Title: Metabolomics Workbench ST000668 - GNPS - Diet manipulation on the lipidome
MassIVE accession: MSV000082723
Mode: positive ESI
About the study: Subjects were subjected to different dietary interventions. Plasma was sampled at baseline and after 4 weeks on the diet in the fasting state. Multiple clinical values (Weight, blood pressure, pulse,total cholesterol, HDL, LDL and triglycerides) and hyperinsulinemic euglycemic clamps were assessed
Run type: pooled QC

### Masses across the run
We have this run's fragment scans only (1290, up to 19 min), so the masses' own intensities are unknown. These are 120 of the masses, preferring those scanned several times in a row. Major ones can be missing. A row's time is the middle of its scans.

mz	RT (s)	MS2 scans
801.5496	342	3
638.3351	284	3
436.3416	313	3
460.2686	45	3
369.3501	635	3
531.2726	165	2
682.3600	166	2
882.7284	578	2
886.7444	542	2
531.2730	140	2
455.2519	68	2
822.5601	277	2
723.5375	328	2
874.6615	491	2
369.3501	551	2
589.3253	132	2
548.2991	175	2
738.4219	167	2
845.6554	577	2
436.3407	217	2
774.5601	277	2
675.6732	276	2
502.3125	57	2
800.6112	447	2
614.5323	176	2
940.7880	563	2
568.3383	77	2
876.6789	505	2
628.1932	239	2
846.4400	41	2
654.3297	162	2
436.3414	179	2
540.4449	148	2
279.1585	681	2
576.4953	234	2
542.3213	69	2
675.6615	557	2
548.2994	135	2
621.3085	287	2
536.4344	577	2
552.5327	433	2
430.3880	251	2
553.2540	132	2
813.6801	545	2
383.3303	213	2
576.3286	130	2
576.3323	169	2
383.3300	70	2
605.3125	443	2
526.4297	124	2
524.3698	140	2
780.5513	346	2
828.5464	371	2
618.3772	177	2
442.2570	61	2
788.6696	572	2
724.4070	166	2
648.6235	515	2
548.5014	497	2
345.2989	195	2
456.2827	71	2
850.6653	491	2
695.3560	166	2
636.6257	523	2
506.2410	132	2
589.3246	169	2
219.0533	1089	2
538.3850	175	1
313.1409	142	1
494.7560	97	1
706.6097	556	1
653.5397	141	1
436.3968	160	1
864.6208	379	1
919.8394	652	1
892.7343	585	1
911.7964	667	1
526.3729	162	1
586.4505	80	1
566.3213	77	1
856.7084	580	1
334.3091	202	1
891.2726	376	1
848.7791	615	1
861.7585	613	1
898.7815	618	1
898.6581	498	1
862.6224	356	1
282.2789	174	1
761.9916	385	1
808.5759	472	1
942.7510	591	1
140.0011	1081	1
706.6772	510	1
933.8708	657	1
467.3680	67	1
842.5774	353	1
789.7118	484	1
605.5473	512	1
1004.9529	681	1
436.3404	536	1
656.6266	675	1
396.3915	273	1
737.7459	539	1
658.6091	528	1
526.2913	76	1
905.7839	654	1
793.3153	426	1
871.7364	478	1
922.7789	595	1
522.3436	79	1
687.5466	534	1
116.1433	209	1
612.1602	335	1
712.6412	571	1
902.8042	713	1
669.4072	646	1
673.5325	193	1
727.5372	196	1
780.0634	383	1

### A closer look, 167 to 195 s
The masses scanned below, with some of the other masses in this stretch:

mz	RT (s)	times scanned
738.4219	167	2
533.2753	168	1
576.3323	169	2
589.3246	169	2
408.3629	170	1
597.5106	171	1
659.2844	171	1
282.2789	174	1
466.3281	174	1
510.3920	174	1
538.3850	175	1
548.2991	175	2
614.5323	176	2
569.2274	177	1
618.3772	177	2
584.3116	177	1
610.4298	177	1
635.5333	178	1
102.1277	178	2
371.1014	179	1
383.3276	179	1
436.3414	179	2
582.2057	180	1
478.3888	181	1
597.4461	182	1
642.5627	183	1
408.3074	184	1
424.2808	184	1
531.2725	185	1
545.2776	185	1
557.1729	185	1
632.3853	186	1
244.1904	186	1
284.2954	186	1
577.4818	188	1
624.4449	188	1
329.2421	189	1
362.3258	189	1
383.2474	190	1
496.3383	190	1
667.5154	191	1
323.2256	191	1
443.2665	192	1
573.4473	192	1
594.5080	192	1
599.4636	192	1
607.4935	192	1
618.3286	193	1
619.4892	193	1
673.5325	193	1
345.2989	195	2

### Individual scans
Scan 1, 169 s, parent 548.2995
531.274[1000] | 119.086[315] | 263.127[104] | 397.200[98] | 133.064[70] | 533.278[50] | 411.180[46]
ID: Ion C33H42NO6+, likely [M+NH4]+ of C33H38O6; structure open. Estimated probability 0.90.
Peak formulas, by exact mass: 119.086: C9H11+; 133.064: C9H9O+; 263.127: C15H19O4+; 397.200: C24H29O5+ loss of C9H13NO; 411.180: C24H27O6+ loss of C9H15N; 531.274: C33H39O6+ loss of NH3

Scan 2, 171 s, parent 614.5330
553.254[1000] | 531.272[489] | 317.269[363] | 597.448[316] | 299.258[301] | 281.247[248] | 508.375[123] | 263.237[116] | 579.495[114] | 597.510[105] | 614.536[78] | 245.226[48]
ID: Losses from the precursor: NH3 to 597.510, H2O + NH3 to 579.495. No formula scored well. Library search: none.

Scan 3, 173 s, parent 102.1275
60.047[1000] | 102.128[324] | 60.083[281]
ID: Best ion formula, uncertain: C6H16N+. Much of the strong signal is not assigned to this ion.

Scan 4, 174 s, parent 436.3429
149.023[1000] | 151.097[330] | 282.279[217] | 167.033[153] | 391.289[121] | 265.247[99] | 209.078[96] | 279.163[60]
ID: Best ion formula, uncertain: C26H46NO4+. Estimated probability 0.88. Class: Benzene and substituted derivatives. This scan alone may not settle the call.
Peak formulas, by exact mass: 149.023: C8H5O3+; 151.097: C6H15O4+; 167.033: C8H7O4+; 282.279: C18H36NO+ loss of C8H10O3

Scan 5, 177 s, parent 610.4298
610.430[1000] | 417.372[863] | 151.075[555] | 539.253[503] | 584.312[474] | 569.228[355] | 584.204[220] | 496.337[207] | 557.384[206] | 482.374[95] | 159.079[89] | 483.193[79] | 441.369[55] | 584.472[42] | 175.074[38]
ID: Ion C34H60NO8+, likely [M+NH4]+ of C34H56O8; structure open. Estimated probability 0.94. Class: Prenol lipids.
Structure candidates for C34H56O8 [M+NH4]+, most likely first: Cc1c(OC2OC(C(=O)O)C(O)C(O)C2O)cc2c(c1C)OC(C)(CCCC(C)CCCC(C)CCCC(C)C)CC2 (in silico): 0.12; something else: 0.88
Peak formulas, by exact mass: 151.075: C9H11O2+; 159.079: C11H11O+; 175.074: C11H11O2+; 417.372: C28H49O2+ loss of C6H11NO6; 441.369: C30H49O2+ loss of C4H11NO6; 557.384: C34H53O6+ loss of 2 H2O + NH3; 610.430: C34H60NO8+ (precursor)

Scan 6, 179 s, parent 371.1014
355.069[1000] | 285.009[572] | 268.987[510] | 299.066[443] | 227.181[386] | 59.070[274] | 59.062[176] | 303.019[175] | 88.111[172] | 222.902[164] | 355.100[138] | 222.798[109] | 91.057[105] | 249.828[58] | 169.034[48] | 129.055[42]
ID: By mass alone: 88.111 C5H14N+, 59.062 C2H7N2+. No formula scored well. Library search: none.

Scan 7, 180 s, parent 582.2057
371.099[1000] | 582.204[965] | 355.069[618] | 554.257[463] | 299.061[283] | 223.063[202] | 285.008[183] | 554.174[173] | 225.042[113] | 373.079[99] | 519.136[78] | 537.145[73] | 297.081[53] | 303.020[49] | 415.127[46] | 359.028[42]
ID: Reads as siloxane background ion. Estimated probability 0.95.

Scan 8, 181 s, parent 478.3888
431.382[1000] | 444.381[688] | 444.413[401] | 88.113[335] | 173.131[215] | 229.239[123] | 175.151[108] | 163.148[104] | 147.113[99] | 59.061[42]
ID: Best ion formula, uncertain: C29H52NO4+. This scan alone may not settle the call. Much of the strong signal is not assigned to this ion.

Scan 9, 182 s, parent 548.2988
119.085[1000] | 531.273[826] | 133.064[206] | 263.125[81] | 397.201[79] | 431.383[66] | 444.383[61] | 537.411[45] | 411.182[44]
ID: Ion C33H42NO6+, likely [M+NH4]+ of C33H38O6; structure open. Estimated probability 0.88.
Peak formulas, by exact mass: 119.085: C9H11+; 133.064: C9H9O+; 397.201: C24H29O5+ loss of C9H13NO; 411.182: C24H27O6+ loss of C9H15N; 531.273: C33H39O6+ loss of NH3

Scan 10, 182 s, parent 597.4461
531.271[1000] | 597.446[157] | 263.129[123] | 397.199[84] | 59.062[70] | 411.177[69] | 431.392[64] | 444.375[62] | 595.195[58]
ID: Best ion formula, uncertain: C36H62NaO5+. This ion alone may not settle the call. Much of the strong signal is not assigned to this ion.

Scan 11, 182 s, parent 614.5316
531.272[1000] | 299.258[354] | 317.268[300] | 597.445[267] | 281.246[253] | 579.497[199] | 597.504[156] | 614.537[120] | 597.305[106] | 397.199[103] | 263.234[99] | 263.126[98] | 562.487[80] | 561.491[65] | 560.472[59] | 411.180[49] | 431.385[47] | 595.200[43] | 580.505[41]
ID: Best ion formula, uncertain: C36H72NO6+. Much of the strong signal is not assigned to this ion.

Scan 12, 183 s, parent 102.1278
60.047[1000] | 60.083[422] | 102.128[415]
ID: Best ion formula, uncertain: C6H16N+. Much of the strong signal is not assigned to this ion.

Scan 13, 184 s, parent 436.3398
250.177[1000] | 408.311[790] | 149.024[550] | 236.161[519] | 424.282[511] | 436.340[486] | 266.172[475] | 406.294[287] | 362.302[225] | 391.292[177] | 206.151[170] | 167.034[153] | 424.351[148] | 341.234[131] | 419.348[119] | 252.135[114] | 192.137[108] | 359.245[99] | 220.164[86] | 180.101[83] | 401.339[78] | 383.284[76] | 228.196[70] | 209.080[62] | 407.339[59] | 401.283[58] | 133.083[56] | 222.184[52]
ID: Best ion formula, uncertain: C26H46NO4+. Much of the strong signal is not assigned to this ion.

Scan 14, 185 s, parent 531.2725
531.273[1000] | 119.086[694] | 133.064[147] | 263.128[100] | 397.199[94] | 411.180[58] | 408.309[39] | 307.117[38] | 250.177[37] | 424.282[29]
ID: Best ion formula, uncertain: C33H39O6+. This ion alone may not settle the call. Estimated probability 0.85.
Peak formulas, by exact mass: 119.086: C9H11+; 133.064: C9H9O+; 263.128: C15H19O4+; 307.117: C16H19O6+; 397.199: C24H29O5+ loss of C9H10O; 411.180: C24H27O6+ loss of C9H12; 531.273: C33H39O6+ (precursor)

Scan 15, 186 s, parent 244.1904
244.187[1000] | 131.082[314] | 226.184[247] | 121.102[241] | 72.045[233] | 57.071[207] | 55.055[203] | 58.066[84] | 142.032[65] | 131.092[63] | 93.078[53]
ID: By mass alone: 72.045 C3H6NO+, 58.066 C3H8N+, 55.055 C4H7+. No formula scored well. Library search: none.

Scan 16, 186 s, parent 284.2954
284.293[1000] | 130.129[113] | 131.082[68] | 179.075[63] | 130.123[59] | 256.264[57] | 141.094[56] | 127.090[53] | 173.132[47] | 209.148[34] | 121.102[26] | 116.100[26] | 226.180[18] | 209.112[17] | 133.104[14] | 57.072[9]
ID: Losses from the precursor: C2H4 to 256.264. No formula scored well. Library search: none.

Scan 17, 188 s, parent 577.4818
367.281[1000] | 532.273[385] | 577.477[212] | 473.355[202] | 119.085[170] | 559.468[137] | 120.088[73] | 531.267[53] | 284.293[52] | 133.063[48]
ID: Best ion formula, uncertain: C36H65O5+. This ion alone may not settle the call. Much of the strong signal is not assigned to this ion.

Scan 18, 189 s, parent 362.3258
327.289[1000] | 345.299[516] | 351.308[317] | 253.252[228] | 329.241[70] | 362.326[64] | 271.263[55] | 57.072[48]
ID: Likely the lipid MG 17:0 (C20H40O4, [M+NH4]+). Estimated probability 0.82.
Peak formulas, by exact mass: 253.252: C17H33O+; 271.263: C17H35O2+ loss of C3H9NO2; 327.289: C20H39O3+ loss of H2O + NH3; 345.299: C20H41O4+ loss of NH3; 362.326: C20H44NO4+ (precursor)

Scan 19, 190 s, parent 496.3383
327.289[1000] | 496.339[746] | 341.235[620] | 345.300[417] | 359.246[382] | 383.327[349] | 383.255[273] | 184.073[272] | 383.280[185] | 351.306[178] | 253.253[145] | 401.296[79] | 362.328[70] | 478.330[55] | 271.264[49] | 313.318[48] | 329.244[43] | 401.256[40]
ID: Formula candidates: C31H46NO4+ 0.86. The first would be C31H45NO4 as [M+H]+. If C31H46NO4+: fragments: 478.330 C31H44NO3+, 383.327 C27H43O+, 383.255 C25H35O3+, 351.306 C26H39+, 327.289 C20H39O3+, 271.264 C17H35O2+, 253.253 C17H33O+. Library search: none.

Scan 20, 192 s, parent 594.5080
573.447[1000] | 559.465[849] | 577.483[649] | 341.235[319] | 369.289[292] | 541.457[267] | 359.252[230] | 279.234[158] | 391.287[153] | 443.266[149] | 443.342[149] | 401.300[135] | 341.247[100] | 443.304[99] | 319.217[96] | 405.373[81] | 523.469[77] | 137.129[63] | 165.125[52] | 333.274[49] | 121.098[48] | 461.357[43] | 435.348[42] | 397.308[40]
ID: Best ion formula, uncertain: C36H68NO5+.

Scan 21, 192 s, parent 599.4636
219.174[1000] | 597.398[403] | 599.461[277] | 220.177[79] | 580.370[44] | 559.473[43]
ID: Best ion formula, uncertain: C36H64NaO5+. This ion alone may not settle the call. Estimated probability 0.79.
Peak formulas, by exact mass: 219.174: C15H23O+; 599.461: C36H64NaO5+ (precursor)

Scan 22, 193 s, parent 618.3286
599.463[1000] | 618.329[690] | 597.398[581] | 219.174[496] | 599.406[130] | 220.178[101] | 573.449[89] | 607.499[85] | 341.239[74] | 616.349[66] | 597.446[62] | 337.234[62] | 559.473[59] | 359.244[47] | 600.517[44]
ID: Best ion formula, uncertain: C34H49KN3O5+. This ion alone may not settle the call.

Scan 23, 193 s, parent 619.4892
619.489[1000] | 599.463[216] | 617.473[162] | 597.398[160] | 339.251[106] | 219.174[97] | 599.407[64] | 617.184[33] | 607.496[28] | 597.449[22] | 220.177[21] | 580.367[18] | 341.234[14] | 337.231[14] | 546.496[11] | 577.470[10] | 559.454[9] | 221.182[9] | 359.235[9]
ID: Best ion formula, uncertain: C36H68NaO6+. This ion alone may not settle the call.

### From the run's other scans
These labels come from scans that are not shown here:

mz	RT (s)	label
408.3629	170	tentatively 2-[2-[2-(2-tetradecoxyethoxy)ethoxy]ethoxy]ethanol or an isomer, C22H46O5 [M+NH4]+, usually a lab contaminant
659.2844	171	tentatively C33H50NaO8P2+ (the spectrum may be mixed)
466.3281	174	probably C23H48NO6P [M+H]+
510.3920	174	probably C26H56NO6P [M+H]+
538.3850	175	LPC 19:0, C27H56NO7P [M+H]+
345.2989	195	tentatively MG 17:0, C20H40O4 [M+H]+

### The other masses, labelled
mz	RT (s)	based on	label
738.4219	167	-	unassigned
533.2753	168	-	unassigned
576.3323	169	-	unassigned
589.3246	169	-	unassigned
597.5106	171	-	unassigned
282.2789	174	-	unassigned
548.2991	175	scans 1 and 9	probably C33H38O6 [M+NH4]+
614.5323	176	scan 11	tentatively C36H72NO6+ (the spectrum may be mixed)
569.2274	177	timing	probably [M+K]+ of the molecule that gives 548.2991 (C33H38O6)
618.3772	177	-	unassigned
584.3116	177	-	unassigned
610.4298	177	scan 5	probably C34H56O8 [M+NH4]+
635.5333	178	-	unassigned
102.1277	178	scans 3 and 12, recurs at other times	tentatively C6H16N+ (the spectrum may be mixed) (perhaps background, or a peak's tail)
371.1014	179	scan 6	unassigned
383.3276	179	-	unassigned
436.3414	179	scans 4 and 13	tentatively C26H46NO4+
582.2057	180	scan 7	probably a siloxane background ion
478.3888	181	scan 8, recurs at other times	tentatively C29H52NO4+ (the spectrum may be mixed) (perhaps background, or a peak's tail)
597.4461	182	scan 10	tentatively C36H62NaO5+ (the spectrum may be mixed)
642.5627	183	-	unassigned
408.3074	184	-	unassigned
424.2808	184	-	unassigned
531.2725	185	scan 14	tentatively C33H39O6+
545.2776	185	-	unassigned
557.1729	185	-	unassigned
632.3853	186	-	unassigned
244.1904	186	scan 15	unassigned
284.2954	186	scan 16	unassigned
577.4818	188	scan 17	tentatively C36H65O5+ (the spectrum may be mixed)
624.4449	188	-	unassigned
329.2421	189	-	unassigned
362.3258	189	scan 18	likely MG 17:0, C20H40O4 [M+NH4]+
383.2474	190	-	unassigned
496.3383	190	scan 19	unassigned
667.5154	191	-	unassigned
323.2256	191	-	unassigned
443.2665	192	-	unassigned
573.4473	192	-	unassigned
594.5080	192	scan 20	tentatively C36H68NO5+
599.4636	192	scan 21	tentatively C36H64NaO5+
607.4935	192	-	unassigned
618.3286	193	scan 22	tentatively C34H49KN3O5+
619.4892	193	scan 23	tentatively C36H68NaO6+
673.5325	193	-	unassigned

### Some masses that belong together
- At 175 s, 2 masses probably come from one molecule, C33H38O6: 548.2991 [M+NH4]+ and 569.2274 [M+K]+.